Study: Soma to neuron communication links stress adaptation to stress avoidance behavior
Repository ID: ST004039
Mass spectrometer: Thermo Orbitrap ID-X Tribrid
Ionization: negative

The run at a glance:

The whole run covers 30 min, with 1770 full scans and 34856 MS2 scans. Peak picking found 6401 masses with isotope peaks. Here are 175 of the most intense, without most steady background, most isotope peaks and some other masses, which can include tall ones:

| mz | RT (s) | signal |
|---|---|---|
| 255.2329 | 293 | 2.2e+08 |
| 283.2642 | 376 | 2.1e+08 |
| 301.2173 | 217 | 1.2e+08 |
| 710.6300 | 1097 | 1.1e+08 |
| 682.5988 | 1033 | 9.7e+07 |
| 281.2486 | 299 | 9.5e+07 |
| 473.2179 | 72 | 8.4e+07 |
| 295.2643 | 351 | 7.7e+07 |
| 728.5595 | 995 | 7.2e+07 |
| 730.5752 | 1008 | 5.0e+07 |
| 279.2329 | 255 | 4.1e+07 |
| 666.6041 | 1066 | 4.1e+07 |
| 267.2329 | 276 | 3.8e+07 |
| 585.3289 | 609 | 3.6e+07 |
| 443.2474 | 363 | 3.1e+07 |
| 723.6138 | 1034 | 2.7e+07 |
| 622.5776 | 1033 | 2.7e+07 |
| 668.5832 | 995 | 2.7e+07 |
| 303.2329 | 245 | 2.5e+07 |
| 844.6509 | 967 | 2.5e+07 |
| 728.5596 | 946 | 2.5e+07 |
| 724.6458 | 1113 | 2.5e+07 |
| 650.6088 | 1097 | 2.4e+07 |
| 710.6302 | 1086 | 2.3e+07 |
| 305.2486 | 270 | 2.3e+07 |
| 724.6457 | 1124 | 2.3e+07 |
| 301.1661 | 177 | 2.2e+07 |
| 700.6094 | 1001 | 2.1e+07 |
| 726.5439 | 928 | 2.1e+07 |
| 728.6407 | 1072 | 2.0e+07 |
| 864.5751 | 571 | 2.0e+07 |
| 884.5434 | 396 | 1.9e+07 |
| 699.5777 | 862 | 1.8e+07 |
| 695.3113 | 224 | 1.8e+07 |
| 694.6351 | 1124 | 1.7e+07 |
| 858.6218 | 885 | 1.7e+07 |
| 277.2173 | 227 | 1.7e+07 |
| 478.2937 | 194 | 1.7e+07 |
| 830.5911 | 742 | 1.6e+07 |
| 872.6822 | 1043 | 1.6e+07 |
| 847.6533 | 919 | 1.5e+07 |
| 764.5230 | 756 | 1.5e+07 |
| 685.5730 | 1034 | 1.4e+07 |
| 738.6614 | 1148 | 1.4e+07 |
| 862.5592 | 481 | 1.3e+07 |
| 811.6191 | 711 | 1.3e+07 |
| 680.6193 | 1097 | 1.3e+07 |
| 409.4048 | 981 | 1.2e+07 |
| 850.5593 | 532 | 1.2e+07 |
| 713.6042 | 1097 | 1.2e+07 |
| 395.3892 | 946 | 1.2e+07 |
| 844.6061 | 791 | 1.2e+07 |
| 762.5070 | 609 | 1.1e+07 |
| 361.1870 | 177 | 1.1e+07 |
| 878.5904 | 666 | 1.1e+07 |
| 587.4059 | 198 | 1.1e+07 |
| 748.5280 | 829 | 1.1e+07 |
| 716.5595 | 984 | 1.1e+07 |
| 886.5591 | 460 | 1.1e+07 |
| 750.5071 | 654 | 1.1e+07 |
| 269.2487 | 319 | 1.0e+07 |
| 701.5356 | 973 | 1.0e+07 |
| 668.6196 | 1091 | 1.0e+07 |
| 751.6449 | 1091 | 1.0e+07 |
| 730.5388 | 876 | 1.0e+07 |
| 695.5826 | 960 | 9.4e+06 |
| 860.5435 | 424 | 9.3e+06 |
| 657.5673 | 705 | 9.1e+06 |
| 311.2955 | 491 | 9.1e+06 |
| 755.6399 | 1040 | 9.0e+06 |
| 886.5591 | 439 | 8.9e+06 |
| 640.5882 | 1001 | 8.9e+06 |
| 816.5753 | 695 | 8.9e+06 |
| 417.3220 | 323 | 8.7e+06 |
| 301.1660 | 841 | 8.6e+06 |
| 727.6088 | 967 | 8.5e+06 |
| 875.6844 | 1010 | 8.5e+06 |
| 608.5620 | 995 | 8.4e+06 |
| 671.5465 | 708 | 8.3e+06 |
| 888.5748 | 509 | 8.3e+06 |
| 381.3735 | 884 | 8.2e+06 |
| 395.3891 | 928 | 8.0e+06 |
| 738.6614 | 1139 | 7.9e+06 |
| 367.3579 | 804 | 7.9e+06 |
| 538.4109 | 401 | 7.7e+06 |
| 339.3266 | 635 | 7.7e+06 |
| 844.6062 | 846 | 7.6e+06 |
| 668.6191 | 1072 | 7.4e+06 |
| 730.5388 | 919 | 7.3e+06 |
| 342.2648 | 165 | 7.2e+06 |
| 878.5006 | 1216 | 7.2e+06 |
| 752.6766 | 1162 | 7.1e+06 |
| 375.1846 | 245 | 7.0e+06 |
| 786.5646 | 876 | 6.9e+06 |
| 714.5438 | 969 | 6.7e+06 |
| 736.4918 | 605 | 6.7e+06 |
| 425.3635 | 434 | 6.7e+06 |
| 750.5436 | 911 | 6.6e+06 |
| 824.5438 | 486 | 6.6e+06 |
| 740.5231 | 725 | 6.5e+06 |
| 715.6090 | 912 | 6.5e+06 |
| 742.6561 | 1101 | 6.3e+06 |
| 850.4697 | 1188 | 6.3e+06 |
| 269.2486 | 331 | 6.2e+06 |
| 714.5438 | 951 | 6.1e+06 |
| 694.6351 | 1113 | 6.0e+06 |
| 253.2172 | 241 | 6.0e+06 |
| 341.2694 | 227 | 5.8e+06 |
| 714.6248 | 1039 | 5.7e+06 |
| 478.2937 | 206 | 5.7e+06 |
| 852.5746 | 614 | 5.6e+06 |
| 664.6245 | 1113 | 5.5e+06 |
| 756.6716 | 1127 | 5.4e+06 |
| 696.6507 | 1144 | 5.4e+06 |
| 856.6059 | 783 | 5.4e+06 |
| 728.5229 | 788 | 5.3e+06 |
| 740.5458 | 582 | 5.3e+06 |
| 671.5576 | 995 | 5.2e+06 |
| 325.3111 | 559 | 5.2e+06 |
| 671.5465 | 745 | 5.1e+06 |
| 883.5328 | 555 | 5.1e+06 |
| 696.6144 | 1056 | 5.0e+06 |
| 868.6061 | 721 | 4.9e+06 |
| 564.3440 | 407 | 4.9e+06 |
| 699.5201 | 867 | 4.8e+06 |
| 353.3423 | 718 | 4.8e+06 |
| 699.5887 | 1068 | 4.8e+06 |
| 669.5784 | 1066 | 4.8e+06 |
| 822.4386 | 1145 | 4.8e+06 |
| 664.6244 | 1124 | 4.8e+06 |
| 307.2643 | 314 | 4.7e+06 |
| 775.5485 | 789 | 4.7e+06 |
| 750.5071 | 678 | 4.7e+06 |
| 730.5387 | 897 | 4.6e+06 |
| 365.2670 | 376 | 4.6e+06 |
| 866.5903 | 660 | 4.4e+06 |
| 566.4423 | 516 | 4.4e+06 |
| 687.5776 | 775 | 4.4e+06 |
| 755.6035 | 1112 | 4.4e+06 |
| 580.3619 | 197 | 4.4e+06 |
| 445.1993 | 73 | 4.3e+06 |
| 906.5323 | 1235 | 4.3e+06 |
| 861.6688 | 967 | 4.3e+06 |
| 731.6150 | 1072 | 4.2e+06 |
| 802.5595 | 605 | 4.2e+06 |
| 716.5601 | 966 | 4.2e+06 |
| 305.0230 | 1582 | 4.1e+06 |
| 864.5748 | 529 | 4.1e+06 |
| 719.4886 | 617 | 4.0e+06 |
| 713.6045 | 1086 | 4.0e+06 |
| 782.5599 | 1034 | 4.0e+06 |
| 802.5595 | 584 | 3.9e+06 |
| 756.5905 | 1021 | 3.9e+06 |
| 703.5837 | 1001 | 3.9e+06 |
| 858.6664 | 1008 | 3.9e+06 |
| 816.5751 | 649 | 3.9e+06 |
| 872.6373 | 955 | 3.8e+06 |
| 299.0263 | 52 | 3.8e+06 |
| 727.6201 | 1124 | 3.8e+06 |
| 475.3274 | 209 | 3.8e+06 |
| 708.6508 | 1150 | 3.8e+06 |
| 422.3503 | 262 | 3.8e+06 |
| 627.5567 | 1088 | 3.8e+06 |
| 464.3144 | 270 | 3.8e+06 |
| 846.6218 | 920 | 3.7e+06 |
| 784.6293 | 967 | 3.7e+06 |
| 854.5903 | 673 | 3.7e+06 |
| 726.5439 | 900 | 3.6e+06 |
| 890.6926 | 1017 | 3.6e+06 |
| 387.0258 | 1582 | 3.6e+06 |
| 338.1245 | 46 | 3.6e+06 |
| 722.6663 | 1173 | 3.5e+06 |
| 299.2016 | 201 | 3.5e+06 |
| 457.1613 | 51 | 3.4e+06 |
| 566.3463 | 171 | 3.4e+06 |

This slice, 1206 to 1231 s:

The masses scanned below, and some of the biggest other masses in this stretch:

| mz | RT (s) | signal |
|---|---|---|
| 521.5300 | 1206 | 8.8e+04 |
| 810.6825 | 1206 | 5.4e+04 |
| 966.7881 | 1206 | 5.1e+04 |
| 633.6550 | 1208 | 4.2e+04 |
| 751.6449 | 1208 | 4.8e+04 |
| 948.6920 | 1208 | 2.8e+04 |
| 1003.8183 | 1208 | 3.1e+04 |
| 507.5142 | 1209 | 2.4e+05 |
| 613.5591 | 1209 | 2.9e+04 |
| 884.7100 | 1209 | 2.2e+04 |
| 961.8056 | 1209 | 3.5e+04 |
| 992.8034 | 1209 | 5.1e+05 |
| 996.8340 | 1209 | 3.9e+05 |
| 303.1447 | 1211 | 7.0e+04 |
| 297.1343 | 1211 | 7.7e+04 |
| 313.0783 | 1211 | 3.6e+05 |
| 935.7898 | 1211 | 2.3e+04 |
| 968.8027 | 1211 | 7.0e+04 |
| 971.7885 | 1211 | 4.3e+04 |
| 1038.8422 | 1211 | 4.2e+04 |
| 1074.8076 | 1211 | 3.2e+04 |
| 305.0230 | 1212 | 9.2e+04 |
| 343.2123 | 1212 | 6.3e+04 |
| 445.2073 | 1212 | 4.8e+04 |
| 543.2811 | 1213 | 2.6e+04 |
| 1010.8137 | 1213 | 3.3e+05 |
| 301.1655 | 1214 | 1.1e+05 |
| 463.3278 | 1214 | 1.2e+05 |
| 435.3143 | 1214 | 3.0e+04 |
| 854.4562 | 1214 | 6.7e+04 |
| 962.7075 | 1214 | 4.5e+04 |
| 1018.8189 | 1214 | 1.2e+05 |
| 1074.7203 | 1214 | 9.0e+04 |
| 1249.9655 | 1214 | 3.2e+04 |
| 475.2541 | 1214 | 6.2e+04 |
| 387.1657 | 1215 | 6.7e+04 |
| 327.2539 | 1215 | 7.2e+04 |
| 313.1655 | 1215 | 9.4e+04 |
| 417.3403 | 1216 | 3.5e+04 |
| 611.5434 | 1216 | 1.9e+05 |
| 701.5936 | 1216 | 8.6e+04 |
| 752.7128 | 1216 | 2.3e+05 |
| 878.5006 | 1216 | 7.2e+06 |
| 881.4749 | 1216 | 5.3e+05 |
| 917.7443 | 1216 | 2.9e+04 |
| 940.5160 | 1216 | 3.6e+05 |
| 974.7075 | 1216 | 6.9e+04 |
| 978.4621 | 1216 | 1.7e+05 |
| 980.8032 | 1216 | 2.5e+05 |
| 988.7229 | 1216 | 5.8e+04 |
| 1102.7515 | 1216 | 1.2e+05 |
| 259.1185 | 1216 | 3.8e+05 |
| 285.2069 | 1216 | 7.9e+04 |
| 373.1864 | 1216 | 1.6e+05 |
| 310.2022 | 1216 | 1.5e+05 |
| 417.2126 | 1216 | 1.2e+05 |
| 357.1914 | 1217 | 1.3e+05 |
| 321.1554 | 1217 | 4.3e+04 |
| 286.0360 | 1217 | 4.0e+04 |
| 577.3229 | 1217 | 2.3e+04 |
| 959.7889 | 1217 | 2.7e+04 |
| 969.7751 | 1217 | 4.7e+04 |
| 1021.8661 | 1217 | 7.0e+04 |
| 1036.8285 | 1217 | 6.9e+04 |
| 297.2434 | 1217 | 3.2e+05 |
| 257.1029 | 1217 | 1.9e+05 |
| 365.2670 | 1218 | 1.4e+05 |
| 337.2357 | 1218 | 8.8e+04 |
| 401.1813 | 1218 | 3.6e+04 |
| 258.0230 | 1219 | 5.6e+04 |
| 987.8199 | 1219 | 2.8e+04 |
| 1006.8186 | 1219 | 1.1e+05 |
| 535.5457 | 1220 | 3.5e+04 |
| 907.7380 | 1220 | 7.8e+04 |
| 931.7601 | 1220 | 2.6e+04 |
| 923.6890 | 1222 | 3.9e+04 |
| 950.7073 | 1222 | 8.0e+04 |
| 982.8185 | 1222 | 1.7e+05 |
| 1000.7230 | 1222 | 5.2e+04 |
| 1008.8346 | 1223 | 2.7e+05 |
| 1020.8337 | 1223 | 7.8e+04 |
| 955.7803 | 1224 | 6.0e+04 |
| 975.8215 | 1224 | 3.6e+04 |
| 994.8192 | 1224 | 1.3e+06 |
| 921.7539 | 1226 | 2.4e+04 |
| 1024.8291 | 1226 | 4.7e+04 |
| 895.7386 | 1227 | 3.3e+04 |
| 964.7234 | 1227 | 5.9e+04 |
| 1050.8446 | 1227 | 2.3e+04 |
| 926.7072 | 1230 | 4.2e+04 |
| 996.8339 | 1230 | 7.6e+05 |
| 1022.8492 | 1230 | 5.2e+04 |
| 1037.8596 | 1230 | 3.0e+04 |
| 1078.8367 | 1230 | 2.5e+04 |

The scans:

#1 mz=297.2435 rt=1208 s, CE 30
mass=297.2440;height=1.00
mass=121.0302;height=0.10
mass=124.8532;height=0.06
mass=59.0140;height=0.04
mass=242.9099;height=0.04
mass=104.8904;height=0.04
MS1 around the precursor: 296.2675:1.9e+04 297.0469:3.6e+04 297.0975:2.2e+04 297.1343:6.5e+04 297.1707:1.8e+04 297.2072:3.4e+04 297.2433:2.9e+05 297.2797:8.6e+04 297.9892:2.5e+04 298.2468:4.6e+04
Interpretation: Tentative composition C18H33O3-. The spectrum may be mixed.

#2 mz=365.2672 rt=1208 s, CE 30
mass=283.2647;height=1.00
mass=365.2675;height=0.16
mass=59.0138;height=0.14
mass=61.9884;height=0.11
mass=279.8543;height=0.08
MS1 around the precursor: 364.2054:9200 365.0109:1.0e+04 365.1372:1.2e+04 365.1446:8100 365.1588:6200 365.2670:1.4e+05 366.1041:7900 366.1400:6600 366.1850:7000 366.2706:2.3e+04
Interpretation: Tentative composition C20H38NaO4-. This ion alone may not settle the call.
Annotated peaks: m/z 59.0138 C2H3O2-; m/z 283.2647 C18H35O2- loss of C2H3NaO2; m/z 365.2675 C20H38NaO4- (precursor)

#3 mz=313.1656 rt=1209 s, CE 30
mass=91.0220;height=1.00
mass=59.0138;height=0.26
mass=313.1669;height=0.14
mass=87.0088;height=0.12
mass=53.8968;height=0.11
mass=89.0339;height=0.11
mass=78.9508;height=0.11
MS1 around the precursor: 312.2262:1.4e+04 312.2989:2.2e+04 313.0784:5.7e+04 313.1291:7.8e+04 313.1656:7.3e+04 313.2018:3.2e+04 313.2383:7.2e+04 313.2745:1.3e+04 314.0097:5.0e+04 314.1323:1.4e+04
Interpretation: Tentative composition C16H25O6-. This ion alone may not settle the call. Much of the strong signal is not assigned to this ion. The spectrum may be mixed.

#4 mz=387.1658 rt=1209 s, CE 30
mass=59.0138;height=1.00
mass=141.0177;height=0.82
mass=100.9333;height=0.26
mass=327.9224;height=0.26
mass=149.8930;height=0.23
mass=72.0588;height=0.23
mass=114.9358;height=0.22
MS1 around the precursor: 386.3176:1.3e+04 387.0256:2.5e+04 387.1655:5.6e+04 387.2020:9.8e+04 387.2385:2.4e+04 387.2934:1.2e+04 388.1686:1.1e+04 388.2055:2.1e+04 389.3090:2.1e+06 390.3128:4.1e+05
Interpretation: Tentative composition C18H27O9-. A better scan would help confirm this. Much of the strong signal is not assigned to this ion. The spectrum may be mixed.

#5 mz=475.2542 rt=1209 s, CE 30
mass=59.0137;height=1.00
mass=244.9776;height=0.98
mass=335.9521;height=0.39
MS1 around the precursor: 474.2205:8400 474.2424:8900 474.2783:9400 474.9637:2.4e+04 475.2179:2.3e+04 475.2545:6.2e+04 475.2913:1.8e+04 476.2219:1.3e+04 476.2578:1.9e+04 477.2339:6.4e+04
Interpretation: Tentative composition C23H39O10-. This ion alone may not settle the call. The spectrum may be mixed.

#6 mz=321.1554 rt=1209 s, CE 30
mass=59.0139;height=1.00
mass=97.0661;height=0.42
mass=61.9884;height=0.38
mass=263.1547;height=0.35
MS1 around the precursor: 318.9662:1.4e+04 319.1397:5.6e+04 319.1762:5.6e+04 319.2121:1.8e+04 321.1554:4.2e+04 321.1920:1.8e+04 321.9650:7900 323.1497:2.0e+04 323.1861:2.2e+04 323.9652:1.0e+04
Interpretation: Tentative composition C14H25O8-.
Annotated peaks: m/z 59.0139 C2H3O2-; m/z 97.0661 C6H9O-

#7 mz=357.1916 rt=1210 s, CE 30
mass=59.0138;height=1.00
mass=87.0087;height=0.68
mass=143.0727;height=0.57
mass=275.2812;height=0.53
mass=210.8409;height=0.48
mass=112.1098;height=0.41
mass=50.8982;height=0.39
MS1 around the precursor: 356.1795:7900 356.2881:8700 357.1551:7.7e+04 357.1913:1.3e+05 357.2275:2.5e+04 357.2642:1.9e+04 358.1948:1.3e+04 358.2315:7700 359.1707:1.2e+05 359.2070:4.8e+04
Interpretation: Tentative composition C18H29O7-.

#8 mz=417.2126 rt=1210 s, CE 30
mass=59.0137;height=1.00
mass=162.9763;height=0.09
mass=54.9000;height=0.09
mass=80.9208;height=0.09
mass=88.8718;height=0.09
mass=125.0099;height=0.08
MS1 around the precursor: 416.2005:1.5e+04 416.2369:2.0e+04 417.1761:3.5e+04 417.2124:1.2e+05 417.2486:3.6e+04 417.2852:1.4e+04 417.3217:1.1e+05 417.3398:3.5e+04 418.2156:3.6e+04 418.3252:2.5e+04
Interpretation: Tentative composition C20H33O9-. The spectrum may be mixed.
Annotated peaks: m/z 59.0137 C2H3O2-

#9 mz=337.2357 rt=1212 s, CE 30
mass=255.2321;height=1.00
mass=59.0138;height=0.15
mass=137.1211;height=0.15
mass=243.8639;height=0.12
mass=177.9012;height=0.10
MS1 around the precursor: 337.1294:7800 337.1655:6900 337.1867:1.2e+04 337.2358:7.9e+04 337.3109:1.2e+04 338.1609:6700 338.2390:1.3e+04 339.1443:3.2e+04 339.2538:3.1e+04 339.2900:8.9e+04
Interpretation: Tentative composition C18H34NaO4-. This ion alone may not settle the call.
Annotated peaks: m/z 59.0138 C2H3O2-; m/z 255.2321 C16H31O2- loss of C2H3NaO2

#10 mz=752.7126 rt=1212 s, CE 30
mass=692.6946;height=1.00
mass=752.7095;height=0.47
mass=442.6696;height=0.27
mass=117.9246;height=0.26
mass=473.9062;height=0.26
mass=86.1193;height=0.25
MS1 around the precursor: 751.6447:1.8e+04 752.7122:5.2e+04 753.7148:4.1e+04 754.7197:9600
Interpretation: Likely the lipid Cer 45:0;O2 (C45H91NO3, [M+CH3COO]-).

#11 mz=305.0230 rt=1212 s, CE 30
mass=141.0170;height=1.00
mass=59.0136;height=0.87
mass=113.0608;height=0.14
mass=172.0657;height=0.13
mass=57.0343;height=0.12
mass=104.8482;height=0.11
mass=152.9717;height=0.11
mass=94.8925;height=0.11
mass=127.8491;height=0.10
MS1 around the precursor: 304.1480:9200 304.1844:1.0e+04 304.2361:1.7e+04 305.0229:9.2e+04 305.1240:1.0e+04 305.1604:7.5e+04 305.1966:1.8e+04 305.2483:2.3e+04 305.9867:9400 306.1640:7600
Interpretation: Probably not a sample metabolite as such: salt cluster ion, C8H12O8Na3-. The spectrum may be mixed.

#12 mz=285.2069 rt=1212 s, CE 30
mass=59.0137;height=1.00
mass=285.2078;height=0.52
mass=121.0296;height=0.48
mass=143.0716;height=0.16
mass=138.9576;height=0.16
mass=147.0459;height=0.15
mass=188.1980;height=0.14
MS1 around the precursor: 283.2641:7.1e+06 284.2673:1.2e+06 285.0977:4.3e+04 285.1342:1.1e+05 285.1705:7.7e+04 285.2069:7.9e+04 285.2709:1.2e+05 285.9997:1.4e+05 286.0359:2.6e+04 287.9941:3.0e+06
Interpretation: Tentative composition C16H29O4-. The spectrum may be mixed.
Annotated peaks: m/z 59.0137 C2H3O2-; m/z 121.0296 C7H5O2-; m/z 143.0716 C7H11O3-; m/z 285.2078 C16H29O4- (precursor)

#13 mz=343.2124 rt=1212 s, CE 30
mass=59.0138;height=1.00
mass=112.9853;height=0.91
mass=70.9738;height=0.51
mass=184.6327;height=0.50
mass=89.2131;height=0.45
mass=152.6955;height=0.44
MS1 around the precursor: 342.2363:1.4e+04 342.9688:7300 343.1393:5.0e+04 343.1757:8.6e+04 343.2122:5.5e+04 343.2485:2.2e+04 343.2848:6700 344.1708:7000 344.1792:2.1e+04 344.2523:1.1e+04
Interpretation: Tentative composition C18H31O6-. Much of the strong signal is not assigned to this ion. The spectrum may be mixed.

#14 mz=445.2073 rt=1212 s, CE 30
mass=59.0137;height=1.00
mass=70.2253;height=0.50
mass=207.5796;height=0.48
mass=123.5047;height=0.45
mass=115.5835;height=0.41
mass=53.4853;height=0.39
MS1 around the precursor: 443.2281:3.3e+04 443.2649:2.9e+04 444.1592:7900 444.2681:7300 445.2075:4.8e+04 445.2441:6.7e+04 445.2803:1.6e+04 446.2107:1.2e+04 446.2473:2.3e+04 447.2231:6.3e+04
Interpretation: Tentative composition C21H33O10-. This ion alone may not settle the call. Much of the strong signal is not assigned to this ion. The spectrum may be mixed.

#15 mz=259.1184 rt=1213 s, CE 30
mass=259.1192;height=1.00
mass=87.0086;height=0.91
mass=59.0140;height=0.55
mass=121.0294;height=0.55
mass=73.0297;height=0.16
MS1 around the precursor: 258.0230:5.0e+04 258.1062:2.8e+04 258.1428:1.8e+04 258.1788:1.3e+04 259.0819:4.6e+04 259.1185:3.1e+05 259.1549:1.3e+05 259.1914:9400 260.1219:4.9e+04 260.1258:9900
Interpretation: Likely formula C12H20O6 ([M-H]-, ion C12H19O6-).
Annotated peaks: m/z 59.0140 C2H3O2-; m/z 73.0297 C3H5O2-; m/z 87.0086 C3H3O3-; m/z 121.0294 C7H5O2-; m/z 259.1192 C12H19O6- (precursor)

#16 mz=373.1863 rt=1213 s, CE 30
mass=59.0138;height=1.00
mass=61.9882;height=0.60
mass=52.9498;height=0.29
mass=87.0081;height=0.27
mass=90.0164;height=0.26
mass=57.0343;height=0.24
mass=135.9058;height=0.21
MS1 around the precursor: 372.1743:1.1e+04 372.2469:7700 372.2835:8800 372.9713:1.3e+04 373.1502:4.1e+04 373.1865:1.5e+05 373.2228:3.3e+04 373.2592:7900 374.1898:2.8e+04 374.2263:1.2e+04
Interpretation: Tentative composition C18H29O8-. A better scan would help confirm this.
Annotated peaks: m/z 57.0343 C3H5O-; m/z 59.0138 C2H3O2-; m/z 87.0081 C3H3O3-

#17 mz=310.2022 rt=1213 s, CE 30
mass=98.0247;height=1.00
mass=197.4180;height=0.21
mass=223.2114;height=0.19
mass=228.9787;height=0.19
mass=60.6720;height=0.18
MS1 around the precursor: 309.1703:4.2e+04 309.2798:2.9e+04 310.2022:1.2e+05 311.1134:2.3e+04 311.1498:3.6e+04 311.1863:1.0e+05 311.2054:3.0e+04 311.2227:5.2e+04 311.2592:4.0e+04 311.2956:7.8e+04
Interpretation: Tentative composition C17H28NO4-.
Annotated peaks: m/z 98.0247 C4H4NO2-

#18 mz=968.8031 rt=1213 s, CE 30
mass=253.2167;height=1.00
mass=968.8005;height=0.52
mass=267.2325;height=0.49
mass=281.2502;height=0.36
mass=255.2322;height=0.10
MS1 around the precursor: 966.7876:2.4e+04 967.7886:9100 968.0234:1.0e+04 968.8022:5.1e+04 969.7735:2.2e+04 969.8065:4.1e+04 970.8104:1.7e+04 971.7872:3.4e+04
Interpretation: Tentatively the lipid PE 52:1 (C57H112NO8P, [M-H]-).
Annotated peaks: m/z 253.2167 C16H29O2-; m/z 255.2322 C16H31O2-; m/z 267.2325 C17H31O2-; m/z 968.8005 C57H111NO8P- (precursor)

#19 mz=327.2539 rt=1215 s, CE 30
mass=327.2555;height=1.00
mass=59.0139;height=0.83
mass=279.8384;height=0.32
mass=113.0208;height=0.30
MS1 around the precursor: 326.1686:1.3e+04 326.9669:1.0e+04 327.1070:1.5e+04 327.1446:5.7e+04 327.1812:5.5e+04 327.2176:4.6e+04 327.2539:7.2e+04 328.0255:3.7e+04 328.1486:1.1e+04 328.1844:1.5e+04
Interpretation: Composition C19H35O4-; not identified further.
Annotated peaks: m/z 59.0139 C2H3O2-; m/z 327.2555 C19H35O4- (precursor)

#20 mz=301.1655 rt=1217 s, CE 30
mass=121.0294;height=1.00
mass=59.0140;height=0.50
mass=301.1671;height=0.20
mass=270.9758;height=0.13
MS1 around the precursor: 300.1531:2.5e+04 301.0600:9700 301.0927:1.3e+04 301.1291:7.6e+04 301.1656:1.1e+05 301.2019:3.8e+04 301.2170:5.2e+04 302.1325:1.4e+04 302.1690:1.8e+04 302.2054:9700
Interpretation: Composition C15H25O6-; not identified further.
Annotated peaks: m/z 59.0140 C2H3O2-; m/z 121.0294 C7H5O2-; m/z 301.1671 C15H25O6- (precursor)

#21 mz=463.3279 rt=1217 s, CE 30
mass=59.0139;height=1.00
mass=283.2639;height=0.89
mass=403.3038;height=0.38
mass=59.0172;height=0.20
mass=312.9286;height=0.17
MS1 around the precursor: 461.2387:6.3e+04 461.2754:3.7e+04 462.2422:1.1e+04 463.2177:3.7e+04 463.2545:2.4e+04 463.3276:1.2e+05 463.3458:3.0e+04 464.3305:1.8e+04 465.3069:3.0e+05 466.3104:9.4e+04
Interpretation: Composition C24H47O8-; not identified further. This ion alone may not settle the call.
Annotated peaks: m/z 59.0139 C2H3O2-; m/z 283.2639 C18H35O2-

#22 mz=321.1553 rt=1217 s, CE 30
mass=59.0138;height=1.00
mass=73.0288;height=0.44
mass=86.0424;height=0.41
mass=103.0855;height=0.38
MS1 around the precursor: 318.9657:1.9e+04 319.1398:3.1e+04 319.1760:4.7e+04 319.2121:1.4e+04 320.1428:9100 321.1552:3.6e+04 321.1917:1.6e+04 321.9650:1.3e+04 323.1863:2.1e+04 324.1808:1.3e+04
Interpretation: Composition C14H25O8-; not identified further.
Annotated peaks: m/z 59.0138 C2H3O2-; m/z 73.0288 C3H5O2-

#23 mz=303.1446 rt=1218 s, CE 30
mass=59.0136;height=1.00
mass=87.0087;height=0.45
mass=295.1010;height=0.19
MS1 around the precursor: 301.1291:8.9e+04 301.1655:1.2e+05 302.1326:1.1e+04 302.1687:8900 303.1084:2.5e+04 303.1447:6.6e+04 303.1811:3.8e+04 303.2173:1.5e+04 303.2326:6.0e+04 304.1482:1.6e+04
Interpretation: Composition C14H23O7-; not identified further.
Annotated peaks: m/z 59.0136 C2H3O2-; m/z 87.0087 C3H3O3-

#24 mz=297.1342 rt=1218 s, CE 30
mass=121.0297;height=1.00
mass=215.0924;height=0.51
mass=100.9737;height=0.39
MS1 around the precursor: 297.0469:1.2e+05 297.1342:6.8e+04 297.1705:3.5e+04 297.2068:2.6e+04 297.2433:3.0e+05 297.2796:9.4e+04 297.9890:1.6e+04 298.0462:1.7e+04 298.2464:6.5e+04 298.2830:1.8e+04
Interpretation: Composition C15H21O6-; not identified further.
Annotated peaks: m/z 121.0297 C7H5O2-; m/z 215.0924 C10H15O5- loss of C5H6O

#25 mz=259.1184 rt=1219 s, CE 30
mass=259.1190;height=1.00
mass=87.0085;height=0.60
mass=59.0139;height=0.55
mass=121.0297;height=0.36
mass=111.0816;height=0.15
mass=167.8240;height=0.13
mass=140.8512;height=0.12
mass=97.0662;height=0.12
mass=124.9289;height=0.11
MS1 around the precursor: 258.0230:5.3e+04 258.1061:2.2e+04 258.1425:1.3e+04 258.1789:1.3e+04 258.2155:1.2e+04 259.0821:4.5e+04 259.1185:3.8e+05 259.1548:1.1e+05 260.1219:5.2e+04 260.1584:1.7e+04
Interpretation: Composition C12H19O6-; not identified further.
Annotated peaks: m/z 59.0139 C2H3O2-; m/z 87.0085 C3H3O3-; m/z 97.0662 C6H9O-; m/z 111.0816 C7H11O-; m/z 121.0297 C7H5O2-; m/z 259.1190 C12H19O6- (precursor)

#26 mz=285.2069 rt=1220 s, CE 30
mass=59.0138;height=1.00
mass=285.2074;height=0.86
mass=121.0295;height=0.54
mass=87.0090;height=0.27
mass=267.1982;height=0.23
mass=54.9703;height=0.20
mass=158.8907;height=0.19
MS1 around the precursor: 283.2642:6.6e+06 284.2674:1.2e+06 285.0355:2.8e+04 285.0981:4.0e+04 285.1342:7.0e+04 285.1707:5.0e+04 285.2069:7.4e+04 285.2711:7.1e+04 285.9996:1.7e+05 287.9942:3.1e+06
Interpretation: Composition C16H29O4-; not identified further.
Annotated peaks: m/z 59.0138 C2H3O2-; m/z 87.0090 C3H3O3-; m/z 121.0295 C7H5O2-; m/z 285.2074 C16H29O4- (precursor)

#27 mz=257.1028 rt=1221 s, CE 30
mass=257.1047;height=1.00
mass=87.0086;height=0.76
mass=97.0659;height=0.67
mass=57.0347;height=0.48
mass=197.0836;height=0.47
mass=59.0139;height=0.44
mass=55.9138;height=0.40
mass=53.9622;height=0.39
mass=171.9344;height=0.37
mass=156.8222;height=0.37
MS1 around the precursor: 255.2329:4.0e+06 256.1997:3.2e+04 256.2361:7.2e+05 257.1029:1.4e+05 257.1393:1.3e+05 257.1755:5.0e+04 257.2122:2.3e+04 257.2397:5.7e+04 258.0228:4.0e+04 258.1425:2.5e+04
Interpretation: Composition C12H17O6-; not identified further.
Annotated peaks: m/z 57.0347 C3H5O-; m/z 59.0139 C2H3O2-; m/z 87.0086 C3H3O3-; m/z 97.0659 C6H9O-; m/z 257.1047 C12H17O6- (precursor)

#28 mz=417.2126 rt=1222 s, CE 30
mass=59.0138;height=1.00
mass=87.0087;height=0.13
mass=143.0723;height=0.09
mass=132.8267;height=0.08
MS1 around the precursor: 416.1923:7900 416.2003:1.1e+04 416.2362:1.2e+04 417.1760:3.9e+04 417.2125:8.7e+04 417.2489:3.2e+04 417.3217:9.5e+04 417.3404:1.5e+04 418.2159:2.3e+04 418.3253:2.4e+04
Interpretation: Composition C20H33O9-; not identified further.
Annotated peaks: m/z 59.0138 C2H3O2-; m/z 87.0087 C3H3O3-; m/z 143.0723 C7H11O3-

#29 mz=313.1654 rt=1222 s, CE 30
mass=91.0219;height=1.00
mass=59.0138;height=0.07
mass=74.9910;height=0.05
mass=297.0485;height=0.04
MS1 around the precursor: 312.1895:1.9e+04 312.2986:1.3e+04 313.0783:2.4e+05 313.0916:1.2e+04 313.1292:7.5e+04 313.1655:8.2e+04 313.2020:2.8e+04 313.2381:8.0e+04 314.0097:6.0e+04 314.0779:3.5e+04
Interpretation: Composition C16H25O6-; not identified further. This ion alone may not settle the call. Much of the strong signal is not assigned to this ion. The spectrum may be mixed.

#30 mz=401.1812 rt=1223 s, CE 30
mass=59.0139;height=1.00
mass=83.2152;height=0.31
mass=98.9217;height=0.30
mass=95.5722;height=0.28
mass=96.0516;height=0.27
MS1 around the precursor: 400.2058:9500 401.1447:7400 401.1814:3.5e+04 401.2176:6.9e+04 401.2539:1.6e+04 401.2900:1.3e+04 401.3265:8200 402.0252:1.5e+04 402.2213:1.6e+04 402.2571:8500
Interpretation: Tentative composition C19H29O9-. Much of the strong signal is not assigned to this ion. The spectrum may be mixed.

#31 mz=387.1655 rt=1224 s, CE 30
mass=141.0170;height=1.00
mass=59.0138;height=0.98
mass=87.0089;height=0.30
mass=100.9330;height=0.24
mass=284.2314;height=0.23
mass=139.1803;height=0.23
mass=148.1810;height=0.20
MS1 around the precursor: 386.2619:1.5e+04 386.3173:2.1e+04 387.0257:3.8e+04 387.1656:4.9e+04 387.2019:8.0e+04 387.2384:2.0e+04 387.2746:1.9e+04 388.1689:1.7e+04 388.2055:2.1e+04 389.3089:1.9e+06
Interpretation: Composition C18H27O9-; not identified further. A better scan would help confirm this. Much of the strong signal is not assigned to this ion. The spectrum may be mixed.

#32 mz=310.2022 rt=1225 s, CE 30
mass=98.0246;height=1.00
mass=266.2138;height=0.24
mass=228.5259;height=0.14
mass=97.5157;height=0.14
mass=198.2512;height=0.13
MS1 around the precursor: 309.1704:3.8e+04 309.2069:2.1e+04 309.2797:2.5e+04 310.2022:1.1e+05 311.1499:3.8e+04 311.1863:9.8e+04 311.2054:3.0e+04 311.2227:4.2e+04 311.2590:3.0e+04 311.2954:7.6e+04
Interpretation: Tentative composition C17H28NO4-.
Annotated peaks: m/z 98.0246 C4H4NO2-

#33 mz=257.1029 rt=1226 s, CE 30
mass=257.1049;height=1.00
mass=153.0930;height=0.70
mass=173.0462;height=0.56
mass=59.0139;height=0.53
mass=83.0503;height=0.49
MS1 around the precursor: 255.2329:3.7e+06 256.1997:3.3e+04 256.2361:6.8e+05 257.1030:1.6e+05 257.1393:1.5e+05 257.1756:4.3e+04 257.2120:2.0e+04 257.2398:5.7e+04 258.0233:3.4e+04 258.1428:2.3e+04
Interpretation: Composition C12H17O6-; not identified further.
Annotated peaks: m/z 59.0139 C2H3O2-; m/z 83.0503 C5H7O-; m/z 153.0930 C9H13O2-; m/z 173.0462 C7H9O5- loss of C5H8O; m/z 257.1049 C12H17O6- (precursor)

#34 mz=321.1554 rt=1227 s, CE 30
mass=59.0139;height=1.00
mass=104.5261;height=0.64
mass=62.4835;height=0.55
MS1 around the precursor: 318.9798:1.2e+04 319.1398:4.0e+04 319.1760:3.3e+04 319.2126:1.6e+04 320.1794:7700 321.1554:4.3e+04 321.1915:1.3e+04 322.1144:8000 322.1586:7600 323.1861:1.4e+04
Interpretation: Tentative composition C14H25O8-. A better scan would help confirm this. Much of the strong signal is not assigned to this ion.

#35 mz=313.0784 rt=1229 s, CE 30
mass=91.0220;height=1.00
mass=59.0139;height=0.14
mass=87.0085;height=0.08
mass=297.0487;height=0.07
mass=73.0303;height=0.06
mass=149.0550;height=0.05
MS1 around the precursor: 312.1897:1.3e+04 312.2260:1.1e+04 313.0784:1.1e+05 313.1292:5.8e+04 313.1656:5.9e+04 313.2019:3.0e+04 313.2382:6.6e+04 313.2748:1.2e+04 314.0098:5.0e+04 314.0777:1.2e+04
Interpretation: Ranked ion formulas (unconfirmed): C11H21O6S2- 0.32. The spectrum may be mixed.

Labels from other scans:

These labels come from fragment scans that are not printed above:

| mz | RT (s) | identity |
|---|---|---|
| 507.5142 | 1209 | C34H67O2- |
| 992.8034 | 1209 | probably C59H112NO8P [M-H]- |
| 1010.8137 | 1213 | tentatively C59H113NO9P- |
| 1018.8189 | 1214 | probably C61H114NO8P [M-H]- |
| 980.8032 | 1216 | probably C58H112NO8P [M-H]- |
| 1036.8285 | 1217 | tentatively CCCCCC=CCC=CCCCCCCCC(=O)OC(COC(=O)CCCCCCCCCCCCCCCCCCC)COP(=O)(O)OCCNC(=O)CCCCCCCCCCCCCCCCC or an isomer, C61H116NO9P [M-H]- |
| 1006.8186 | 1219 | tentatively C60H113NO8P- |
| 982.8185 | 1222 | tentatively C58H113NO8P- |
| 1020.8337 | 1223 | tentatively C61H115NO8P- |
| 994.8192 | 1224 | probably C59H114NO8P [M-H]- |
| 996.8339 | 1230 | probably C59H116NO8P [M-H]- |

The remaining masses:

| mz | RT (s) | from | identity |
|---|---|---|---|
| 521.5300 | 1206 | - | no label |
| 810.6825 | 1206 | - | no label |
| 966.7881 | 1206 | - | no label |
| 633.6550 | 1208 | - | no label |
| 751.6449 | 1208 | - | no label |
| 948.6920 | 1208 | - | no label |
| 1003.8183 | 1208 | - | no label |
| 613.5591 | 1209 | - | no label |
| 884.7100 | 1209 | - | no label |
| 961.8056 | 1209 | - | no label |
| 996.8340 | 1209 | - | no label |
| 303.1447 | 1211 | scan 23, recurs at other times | C14H23O7- (perhaps background, or a peak's tail) |
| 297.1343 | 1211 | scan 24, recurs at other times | C15H21O6- (perhaps background, or a peak's tail) |
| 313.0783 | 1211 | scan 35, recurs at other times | no label (perhaps background, or a peak's tail) |
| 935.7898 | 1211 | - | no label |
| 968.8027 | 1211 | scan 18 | tentatively PE 52:1, C57H112NO8P [M-H]- |
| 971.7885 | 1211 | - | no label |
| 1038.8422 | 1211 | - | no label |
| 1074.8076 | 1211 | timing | probably [M-H+CH3COONa]- of the molecule that gives 992.8034 (C59H112NO8P) |
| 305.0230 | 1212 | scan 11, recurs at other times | probably a salt cluster ion (perhaps background, or a peak's tail) |
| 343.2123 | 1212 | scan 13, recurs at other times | tentatively C18H31O6- (the spectrum may be mixed) (perhaps background, or a peak's tail) |
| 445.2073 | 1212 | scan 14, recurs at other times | tentatively C21H33O10- (the spectrum may be mixed) (perhaps background, or a peak's tail) |
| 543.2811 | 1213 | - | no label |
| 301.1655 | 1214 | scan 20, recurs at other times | C15H25O6- (perhaps background, or a peak's tail) |
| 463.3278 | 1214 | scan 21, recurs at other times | probably C24H47O8- (perhaps background, or a peak's tail) |
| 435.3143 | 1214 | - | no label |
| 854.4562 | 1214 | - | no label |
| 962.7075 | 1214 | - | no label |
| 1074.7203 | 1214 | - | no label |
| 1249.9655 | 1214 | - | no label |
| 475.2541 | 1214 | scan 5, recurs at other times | tentatively C23H39O10- (the spectrum may be mixed) (perhaps background, or a peak's tail) |
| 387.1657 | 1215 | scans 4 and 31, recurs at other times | tentatively C18H27O9- (the spectrum may be mixed) (perhaps background, or a peak's tail) |
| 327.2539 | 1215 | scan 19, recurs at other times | C19H35O4- (perhaps background, or a peak's tail) |
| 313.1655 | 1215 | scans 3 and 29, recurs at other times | tentatively C16H25O6- (the spectrum may be mixed) (perhaps background, or a peak's tail) |
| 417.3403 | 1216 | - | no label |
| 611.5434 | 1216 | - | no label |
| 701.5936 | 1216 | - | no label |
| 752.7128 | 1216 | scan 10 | likely Cer 45:0;O2, C45H91NO3 [M+CH3COO]- |
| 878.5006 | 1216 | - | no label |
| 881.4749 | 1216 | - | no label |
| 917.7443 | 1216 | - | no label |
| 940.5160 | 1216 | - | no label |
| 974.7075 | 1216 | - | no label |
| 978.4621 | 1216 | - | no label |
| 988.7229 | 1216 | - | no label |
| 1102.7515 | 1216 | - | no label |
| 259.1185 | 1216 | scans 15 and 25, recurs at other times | probably C12H20O6 [M-H]- (perhaps background, or a peak's tail) |
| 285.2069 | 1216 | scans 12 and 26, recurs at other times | tentatively C16H29O4- (the spectrum may be mixed) (perhaps background, or a peak's tail) |
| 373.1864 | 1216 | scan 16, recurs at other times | tentatively C18H29O8- (perhaps background, or a peak's tail) |
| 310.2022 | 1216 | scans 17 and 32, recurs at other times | tentatively C17H28NO4- (perhaps background, or a peak's tail) |
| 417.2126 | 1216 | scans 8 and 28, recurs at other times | tentatively C20H33O9- (the spectrum may be mixed) (perhaps background, or a peak's tail) |
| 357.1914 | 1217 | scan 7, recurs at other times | tentatively C18H29O7- (perhaps background, or a peak's tail) |
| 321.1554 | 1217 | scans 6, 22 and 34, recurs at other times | tentatively C14H25O8- (perhaps background, or a peak's tail) |
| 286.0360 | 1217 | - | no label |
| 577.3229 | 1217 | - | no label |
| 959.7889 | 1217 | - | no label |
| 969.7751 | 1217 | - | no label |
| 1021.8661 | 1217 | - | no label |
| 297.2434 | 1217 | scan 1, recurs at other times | tentatively C18H33O3- (the spectrum may be mixed) (perhaps background, or a peak's tail) |
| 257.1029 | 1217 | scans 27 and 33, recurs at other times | C12H17O6- (perhaps background, or a peak's tail) |
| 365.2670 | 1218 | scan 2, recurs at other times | tentatively C20H38NaO4- (perhaps background, or a peak's tail) |
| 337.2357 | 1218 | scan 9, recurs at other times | tentatively C18H34NaO4- (perhaps background, or a peak's tail) |
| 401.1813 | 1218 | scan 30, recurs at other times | tentatively C19H29O9- (the spectrum may be mixed) (perhaps background, or a peak's tail) |
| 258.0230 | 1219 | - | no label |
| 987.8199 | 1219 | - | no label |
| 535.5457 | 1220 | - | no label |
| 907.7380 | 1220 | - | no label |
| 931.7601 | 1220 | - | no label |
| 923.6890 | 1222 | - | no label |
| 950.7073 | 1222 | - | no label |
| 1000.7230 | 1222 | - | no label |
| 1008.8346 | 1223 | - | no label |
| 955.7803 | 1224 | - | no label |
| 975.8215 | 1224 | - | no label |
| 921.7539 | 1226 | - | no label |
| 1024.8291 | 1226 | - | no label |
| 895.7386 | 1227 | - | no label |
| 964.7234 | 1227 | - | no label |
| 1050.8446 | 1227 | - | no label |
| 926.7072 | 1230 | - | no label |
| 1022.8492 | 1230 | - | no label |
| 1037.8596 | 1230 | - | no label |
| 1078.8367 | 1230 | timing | probably [M-H+CH3COONa]- of the molecule that gives 996.8339 (C59H116NO8P) |

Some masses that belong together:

- At 1209 s, 2 masses probably come from one molecule, C59H112NO8P: 992.8034 [M-H]- and 1074.8076 [M-H+CH3COONa]-.
- At 1230 s, 2 masses probably come from one molecule, C59H116NO8P: 996.8339 [M-H]- and 1078.8367 [M-H+CH3COONa]-.